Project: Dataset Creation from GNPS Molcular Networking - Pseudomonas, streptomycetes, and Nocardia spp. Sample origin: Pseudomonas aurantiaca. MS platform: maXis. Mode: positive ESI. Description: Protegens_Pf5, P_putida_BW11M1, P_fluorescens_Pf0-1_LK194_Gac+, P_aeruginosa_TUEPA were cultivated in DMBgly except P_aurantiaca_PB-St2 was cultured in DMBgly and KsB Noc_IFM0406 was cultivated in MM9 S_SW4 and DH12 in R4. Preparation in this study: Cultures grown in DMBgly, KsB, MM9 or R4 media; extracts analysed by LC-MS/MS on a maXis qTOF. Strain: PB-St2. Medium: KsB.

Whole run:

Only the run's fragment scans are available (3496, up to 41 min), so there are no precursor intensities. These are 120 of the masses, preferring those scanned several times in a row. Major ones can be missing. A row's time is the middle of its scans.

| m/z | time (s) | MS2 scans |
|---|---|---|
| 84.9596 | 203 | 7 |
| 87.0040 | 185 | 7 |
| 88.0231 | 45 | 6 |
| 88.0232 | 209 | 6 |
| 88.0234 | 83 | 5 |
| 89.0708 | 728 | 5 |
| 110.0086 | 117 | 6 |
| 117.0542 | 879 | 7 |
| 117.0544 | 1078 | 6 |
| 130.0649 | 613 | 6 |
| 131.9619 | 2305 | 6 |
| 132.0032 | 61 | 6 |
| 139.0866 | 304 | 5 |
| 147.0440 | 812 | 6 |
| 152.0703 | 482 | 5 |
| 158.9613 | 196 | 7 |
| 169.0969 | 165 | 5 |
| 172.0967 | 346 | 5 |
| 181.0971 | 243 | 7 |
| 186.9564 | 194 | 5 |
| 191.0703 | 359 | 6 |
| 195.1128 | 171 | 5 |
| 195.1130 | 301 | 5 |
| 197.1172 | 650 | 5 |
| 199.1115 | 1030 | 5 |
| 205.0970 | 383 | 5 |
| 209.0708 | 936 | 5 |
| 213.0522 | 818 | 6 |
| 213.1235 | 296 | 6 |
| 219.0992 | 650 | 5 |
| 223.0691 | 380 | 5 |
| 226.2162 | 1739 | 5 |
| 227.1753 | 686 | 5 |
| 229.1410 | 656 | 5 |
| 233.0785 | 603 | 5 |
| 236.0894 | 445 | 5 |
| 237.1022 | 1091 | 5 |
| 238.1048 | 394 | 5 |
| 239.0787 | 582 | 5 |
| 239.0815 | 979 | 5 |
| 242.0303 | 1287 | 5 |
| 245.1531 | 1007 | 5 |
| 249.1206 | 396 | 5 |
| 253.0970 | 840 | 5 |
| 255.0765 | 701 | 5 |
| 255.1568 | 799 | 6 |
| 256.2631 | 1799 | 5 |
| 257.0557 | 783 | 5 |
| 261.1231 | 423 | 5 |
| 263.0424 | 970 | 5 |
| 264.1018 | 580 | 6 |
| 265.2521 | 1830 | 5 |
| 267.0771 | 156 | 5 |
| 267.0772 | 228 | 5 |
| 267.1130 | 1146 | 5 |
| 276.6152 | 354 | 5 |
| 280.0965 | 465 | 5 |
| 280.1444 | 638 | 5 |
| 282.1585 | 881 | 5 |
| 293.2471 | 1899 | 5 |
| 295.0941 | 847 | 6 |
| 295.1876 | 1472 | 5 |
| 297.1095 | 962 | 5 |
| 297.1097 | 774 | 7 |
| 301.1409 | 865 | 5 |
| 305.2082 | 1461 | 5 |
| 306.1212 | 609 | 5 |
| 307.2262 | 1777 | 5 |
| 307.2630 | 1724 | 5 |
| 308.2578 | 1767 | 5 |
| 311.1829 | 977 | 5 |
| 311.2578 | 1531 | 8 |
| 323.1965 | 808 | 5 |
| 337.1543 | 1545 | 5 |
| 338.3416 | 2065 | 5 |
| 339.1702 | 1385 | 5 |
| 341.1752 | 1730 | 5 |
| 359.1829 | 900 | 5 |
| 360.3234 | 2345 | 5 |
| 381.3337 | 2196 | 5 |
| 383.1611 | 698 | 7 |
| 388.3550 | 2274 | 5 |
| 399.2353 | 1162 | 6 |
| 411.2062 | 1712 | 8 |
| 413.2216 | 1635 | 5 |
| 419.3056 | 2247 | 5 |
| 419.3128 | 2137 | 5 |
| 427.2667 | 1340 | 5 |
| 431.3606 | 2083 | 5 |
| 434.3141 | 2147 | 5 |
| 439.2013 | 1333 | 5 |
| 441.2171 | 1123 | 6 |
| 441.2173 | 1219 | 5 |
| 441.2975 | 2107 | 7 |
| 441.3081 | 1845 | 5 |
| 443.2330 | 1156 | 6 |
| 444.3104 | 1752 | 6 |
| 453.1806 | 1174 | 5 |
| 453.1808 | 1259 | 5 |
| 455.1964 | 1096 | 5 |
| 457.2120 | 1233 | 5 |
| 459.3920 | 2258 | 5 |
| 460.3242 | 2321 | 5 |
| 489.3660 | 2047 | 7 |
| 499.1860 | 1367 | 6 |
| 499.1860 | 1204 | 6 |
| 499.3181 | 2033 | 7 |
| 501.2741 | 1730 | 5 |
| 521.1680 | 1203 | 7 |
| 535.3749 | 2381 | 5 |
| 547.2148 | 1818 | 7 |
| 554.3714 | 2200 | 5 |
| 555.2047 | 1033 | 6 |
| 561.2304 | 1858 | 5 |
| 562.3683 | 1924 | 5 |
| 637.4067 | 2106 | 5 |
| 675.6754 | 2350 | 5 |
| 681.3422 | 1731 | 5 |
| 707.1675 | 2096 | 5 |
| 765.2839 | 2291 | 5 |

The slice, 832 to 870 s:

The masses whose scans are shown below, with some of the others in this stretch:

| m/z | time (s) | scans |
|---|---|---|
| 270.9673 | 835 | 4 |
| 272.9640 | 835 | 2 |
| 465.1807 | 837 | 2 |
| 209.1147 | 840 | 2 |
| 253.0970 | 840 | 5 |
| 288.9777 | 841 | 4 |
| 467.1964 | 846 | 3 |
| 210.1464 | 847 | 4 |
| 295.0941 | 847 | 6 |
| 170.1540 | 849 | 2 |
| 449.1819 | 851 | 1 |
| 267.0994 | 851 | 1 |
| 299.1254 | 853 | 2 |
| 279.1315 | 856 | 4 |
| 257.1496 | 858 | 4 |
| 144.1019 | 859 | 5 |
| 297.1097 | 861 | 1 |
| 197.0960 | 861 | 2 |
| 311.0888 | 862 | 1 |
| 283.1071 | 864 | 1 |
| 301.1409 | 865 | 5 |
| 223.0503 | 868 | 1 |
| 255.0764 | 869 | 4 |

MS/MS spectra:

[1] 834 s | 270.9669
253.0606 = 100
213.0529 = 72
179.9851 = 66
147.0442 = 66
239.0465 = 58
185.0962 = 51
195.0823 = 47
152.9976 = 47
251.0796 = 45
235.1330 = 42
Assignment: Formula: undetermined. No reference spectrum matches.

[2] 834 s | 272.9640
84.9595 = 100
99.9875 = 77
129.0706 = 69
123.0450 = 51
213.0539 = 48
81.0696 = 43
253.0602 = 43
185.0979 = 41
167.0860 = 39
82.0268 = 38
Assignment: Formula: undetermined. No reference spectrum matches.

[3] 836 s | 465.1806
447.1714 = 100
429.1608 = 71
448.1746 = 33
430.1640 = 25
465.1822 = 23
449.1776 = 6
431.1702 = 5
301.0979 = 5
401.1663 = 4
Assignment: Ion C29H25N2O4+, likely [M+H]+ of C29H24N2O4; structure open. Estimated probability 0.77.
Peaks: m/z 465.1822 precursor; m/z 447.1714 C29H23N2O3+ (H2O lost); m/z 429.1608 C29H21N2O2+ (2 H2O lost); m/z 401.1663 C28H21N2O+ (CH2O2 + H2O lost); m/z 301.0979 C19H13N2O2+

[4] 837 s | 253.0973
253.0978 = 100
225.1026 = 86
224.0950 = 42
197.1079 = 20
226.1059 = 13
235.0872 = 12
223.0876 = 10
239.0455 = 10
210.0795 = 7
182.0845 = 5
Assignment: Ion formula C15H13N2O2+; adduct and structure open. Estimated probability 1.00.
Peaks: m/z 253.0978 precursor; m/z 235.0872 C15H11N2O+ (H2O lost); m/z 225.1026 C14H13N2O+ (CO lost); m/z 224.0950 C14H12N2O+•; m/z 223.0876 C14H11N2O+ (CH2O lost); m/z 197.1079 C13H13N2+ (C2O2 lost)

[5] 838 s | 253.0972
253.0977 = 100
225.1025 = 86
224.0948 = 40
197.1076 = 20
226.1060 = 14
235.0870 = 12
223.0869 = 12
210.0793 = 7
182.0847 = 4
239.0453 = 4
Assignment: Ion formula C15H13N2O2+; adduct and structure open. Estimated probability 1.00.
Peaks: m/z 253.0977 precursor; m/z 235.0870 C15H11N2O+ (H2O lost); m/z 225.1025 C14H13N2O+ (CO lost); m/z 224.0948 C14H12N2O+•; m/z 223.0869 C14H11N2O+ (CH2O lost); m/z 197.1076 C13H13N2+ (C2O2 lost)

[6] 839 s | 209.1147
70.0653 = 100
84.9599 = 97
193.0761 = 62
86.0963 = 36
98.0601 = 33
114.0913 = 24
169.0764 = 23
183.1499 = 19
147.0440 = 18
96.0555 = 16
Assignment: Small ions: 114.0913 C6H12NO+, 96.0555 C4H6N3+, 86.0963 C5H12N+, 70.0653 C4H8N+. Commonly read as 86.0963 (leucine or isoleucine immonium), 70.0653 (proline immonium), though other structures fit. Formula: undetermined. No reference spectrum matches.

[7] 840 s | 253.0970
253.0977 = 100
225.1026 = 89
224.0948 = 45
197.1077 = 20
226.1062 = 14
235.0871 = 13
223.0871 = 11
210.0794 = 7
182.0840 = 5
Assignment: Ion formula C15H13N2O2+; adduct and structure open. Estimated probability 1.00.
Peaks: m/z 253.0977 precursor; m/z 235.0871 C15H11N2O+ (H2O lost); m/z 225.1026 C14H13N2O+ (CO lost); m/z 224.0948 C14H12N2O+•; m/z 223.0871 C14H11N2O+ (CH2O lost); m/z 197.1077 C13H13N2+ (C2O2 lost)

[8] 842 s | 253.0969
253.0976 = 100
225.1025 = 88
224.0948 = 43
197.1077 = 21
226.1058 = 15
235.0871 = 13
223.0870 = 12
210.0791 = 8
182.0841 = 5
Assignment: Ion C15H13N2O2+, likely [M+H]+ of C15H12N2O2; structure open. Estimated probability 0.97.
Peaks: m/z 253.0976 precursor; m/z 235.0871 C15H11N2O+ (H2O lost); m/z 225.1025 C14H13N2O+ (CO lost); m/z 224.0948 C14H12N2O+•; m/z 223.0870 C14H11N2O+ (CH2O lost); m/z 197.1077 C13H13N2+ (C2O2 lost)

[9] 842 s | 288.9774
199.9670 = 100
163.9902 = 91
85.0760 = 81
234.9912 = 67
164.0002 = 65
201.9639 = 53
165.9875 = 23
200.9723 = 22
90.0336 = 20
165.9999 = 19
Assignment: Small ions: 85.0760 C4H9N2+. Formula: undetermined. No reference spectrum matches.

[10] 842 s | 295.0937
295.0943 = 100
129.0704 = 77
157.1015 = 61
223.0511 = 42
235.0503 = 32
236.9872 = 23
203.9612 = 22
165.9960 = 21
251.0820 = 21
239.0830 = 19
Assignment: Small ions: 157.1015 C12H13+, 129.0704 C10H9+. Formula: undetermined. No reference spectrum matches.

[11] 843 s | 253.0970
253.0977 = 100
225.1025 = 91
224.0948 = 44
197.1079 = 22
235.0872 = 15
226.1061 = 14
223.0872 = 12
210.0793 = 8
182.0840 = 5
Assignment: Ion C15H13N2O2+, likely [M+H]+ of C15H12N2O2; structure open. Estimated probability 0.97.
Peaks: m/z 253.0977 precursor; m/z 235.0872 C15H11N2O+ (H2O lost); m/z 225.1025 C14H13N2O+ (CO lost); m/z 224.0948 C14H12N2O+•; m/z 223.0872 C14H11N2O+ (CH2O lost); m/z 197.1079 C13H13N2+ (C2O2 lost)

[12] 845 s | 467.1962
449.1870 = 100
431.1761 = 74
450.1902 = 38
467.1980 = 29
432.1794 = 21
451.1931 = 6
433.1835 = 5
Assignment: Ion formula probably C29H27N2O4+. Estimated probability 0.58.
Peaks: m/z 467.1980 precursor; m/z 449.1870 C29H25N2O3+ (H2O lost); m/z 431.1761 C29H23N2O2+ (2 H2O lost)

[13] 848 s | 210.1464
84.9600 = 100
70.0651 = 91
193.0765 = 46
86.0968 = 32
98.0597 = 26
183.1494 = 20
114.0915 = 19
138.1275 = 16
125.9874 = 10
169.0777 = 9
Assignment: Small ions: 138.1275 C9H16N+, 114.0915 C6H12NO+, 86.0968 C5H12N+, 70.0651 C4H8N+. Commonly read as 86.0968 (leucine or isoleucine immonium), 70.0651 (proline immonium), though other structures fit. Formula: undetermined. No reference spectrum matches.

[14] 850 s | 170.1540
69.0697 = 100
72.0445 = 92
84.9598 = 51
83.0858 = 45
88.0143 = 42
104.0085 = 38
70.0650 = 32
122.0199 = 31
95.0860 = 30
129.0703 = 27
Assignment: Ion C10H20NO+, likely [M+H]+ of C10H19NO; structure open. Estimated probability 0.79.
Peaks: m/z 95.0860 C7H11+ (C3H9NO lost); m/z 83.0858 C6H11+ (C4H9NO lost); m/z 72.0445 C3H6NO+ (C7H14 lost); m/z 70.0650 C4H8N+; m/z 69.0697 C5H9+

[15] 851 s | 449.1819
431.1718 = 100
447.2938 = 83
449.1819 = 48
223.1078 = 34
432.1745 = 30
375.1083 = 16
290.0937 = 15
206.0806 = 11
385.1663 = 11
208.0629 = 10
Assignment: Ion formula probably C24H25N4O5+. Estimated probability 0.83.
Peaks: m/z 449.1819 precursor; m/z 431.1718 C24H23N4O4+ (H2O lost); m/z 385.1663 C23H21N4O2+ (CH2O2 + H2O lost); m/z 375.1083 C20H15N4O4+ (C4H10O lost); m/z 290.0937 C17H12N3O2+; m/z 223.1078 C11H15N2O3+; m/z 208.0629 C13H8N2O+•; m/z 206.0806 C9H10N4O2+•

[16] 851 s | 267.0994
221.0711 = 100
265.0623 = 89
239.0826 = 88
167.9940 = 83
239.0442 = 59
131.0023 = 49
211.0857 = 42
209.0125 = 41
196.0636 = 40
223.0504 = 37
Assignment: Formula: undetermined. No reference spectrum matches.

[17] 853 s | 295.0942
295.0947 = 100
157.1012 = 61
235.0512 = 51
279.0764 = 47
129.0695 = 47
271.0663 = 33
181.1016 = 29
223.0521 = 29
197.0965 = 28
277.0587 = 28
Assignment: Ion formula probably C16H16NaO4+.

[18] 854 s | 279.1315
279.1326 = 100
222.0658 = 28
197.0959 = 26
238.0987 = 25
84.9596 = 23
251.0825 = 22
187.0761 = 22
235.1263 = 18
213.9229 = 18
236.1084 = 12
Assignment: Ion formula probably C12H20N2NaO4+. This ion alone may not settle the call. Much of the strong signal is not assigned to this ion.

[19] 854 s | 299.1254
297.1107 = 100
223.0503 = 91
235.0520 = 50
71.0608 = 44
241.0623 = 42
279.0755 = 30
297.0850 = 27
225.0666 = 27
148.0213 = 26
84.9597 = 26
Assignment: Small ions: 71.0608 C3H7N2+. Formula: undetermined. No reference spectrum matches.

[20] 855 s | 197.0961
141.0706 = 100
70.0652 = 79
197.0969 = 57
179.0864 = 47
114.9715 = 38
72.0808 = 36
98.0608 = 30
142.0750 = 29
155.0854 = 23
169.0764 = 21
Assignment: Precursor loses H2O to 179.0864, C2H2O to 155.0854. Small ions: 155.0854 C12H11+, 141.0706 C11H9+, 72.0808 C4H10N+. Formula: undetermined. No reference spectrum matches.

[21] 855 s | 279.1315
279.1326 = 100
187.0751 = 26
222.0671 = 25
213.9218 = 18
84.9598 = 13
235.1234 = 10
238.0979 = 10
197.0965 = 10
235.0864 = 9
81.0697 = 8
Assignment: Ion formula C12H20N2NaO4+; adduct and structure open. This ion alone may not settle the call.

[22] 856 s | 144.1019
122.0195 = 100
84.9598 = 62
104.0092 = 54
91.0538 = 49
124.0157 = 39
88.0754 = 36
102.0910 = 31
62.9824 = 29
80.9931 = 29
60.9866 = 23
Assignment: Ion formula probably C7H14NO2+. This spectrum alone may not be enough to confirm it. Much of the strong signal is not assigned to this ion.

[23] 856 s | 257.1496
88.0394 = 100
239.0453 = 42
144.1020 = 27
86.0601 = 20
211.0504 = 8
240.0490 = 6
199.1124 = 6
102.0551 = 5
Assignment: Ion formula C12H21N2O4+; adduct and structure open. Estimated probability 0.93.
Peaks: m/z 144.1020 C7H14NO2+; m/z 102.0551 C4H8NO2+; m/z 88.0394 C3H6NO2+; m/z 86.0601 C4H8NO+

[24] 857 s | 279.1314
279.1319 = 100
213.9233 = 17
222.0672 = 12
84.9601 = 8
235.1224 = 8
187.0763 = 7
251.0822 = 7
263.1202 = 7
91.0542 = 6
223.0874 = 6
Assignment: Ion formula C12H20N2NaO4+; adduct and structure open. This ion alone may not settle the call.

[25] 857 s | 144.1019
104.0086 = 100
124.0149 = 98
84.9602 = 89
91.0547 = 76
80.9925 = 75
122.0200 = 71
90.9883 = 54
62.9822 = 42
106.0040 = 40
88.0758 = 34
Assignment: Ion formula probably C7H14NO2+. This spectrum alone may not be enough to confirm it. Much of the strong signal is not assigned to this ion.

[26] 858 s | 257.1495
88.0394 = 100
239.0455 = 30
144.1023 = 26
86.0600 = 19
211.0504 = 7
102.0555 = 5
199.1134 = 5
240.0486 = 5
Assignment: Ion formula C12H21N2O4+; adduct and structure open. Estimated probability 0.93. Class: Carboxylic acids and derivatives.
Peaks: m/z 144.1023 C7H14NO2+; m/z 102.0555 C4H8NO2+; m/z 88.0394 C3H6NO2+; m/z 86.0600 C4H8NO+

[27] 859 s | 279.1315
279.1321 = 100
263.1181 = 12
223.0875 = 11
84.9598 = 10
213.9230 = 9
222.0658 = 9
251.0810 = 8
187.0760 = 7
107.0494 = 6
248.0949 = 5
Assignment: Ion formula C12H20N2NaO4+; adduct and structure open. This ion alone may not settle the call.

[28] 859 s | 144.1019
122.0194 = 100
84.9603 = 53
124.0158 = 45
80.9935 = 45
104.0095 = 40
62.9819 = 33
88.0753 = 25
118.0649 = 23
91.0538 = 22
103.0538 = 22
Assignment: Ion formula probably C7H14NO2+. This spectrum alone may not be enough to confirm it. Much of the strong signal is not assigned to this ion.

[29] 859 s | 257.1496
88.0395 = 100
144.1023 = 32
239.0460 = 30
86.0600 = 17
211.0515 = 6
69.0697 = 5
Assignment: Ion formula C12H21N2O4+; adduct and structure open. Estimated probability 0.93.
Peaks: m/z 144.1023 C7H14NO2+; m/z 88.0395 C3H6NO2+; m/z 86.0600 C4H8NO+; m/z 69.0697 C5H9+

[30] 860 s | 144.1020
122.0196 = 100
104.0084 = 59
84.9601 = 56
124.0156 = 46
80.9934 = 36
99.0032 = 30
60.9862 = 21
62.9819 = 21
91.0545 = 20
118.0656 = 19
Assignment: Formula: undetermined. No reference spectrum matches.

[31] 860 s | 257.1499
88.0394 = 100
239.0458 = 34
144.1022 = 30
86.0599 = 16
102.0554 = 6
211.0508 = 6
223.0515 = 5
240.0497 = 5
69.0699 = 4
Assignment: Ion formula C12H21N2O4+; adduct and structure open. Estimated probability 0.93.
Peaks: m/z 144.1022 C7H14NO2+; m/z 102.0554 C4H8NO2+; m/z 88.0394 C3H6NO2+; m/z 86.0599 C4H8NO+; m/z 69.0699 C5H9+

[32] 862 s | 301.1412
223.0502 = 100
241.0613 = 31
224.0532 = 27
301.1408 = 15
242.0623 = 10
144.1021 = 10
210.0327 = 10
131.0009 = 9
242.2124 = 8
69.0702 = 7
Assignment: Small ions: 144.1021 C7H14NO2+, 69.0702 C5H9+. Formula: undetermined. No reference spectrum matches.

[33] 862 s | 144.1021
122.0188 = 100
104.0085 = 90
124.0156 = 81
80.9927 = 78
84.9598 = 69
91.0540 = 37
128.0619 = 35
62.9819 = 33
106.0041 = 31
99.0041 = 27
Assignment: Formula: undetermined. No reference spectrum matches.

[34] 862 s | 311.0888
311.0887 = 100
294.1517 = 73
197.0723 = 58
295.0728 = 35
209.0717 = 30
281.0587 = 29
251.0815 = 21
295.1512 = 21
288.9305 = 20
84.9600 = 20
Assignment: Formula: undetermined. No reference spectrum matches.

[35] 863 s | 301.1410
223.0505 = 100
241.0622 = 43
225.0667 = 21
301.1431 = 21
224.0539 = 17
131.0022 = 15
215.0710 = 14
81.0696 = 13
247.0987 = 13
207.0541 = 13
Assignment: Small ions: 81.0696 C6H9+. Formula: undetermined. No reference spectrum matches.

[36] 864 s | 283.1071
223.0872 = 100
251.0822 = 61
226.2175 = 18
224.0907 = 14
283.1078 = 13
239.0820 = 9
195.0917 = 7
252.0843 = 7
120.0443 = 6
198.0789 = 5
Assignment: Ion C16H15N2O3+, likely [M+H]+ of C16H14N2O3; structure open. Estimated probability 0.89.
Possible structures for C16H14N2O3 [M+H]+ (probability): Saphenic acid methyl ester, COC(=O)c1cccc2nc3c(C(C)O)cccc3nc12: 9%; COC(=O)c1c2n(c(=O)c3[nH]c4ccccc4c13)CCC2: 4%; something else: 87%
Peaks: m/z 283.1078 precursor; m/z 251.0822 C15H11N2O2+ (CH4O lost); m/z 239.0820 C14H11N2O2+ (C2H4O lost); m/z 223.0872 C14H11N2O+ (C2H4O2 lost); m/z 195.0917 C13H11N2+ (C3H4O3 lost); m/z 120.0443 C7H6NO+

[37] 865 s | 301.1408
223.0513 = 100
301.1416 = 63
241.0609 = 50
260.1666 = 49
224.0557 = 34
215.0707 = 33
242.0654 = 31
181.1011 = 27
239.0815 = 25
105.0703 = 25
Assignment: Small ions: 105.0703 C8H9+. Formula: undetermined. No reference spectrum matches.

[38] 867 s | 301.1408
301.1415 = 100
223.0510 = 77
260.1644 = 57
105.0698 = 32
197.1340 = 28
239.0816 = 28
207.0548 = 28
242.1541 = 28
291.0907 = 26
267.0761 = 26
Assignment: Ion formula probably C16H22NaO4+. Much of the strong signal is not assigned to this ion.

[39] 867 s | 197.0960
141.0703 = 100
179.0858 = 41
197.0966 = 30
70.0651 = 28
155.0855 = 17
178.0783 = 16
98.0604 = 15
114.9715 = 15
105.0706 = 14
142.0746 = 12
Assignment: Precursor loses H2O to 179.0858, C2H2O to 155.0855. Small ions: 155.0855 C12H11+, 141.0703 C11H9+, 105.0706 C8H9+. Formula: undetermined. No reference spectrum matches.

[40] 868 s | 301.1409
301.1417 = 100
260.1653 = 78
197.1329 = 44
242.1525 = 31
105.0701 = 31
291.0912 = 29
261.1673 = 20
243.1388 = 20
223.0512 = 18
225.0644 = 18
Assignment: Small ions: 105.0701 C8H9+. Formula: undetermined. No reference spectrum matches.

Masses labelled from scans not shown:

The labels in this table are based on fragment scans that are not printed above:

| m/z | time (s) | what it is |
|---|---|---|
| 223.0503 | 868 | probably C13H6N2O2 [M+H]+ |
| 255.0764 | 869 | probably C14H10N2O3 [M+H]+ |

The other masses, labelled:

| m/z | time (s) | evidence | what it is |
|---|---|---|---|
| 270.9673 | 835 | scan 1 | unassigned |
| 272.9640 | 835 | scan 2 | unassigned |
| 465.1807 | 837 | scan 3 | probably C29H24N2O4 [M+H]+ |
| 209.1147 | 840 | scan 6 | unassigned |
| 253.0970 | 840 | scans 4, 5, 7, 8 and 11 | probably C15H12N2O2 [M+H]+ |
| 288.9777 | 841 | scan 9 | unassigned |
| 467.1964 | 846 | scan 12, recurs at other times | tentatively C29H27N2O4+ (perhaps background, or a peak's tail) |
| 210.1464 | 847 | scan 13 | unassigned |
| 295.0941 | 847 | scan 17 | tentatively C16H16NaO4+ |
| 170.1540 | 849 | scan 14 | probably C10H19NO [M+H]+ |
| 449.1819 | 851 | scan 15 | tentatively C24H25N4O5+ |
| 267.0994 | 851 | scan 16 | unassigned |
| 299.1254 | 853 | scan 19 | unassigned |
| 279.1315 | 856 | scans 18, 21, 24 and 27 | tentatively C12H20N2NaO4+ (the spectrum may be mixed) |
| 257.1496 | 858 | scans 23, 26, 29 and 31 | C12H21N2O4+ |
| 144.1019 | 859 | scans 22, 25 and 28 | tentatively C7H14NO2+ (the spectrum may be mixed) |
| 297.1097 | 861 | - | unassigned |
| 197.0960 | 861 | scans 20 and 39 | unassigned |
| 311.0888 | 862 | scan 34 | unassigned |
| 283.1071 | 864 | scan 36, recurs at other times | probably C16H14N2O3 [M+H]+ (perhaps background, or a peak's tail) |
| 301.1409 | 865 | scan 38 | tentatively C16H22NaO4+ (the spectrum may be mixed) |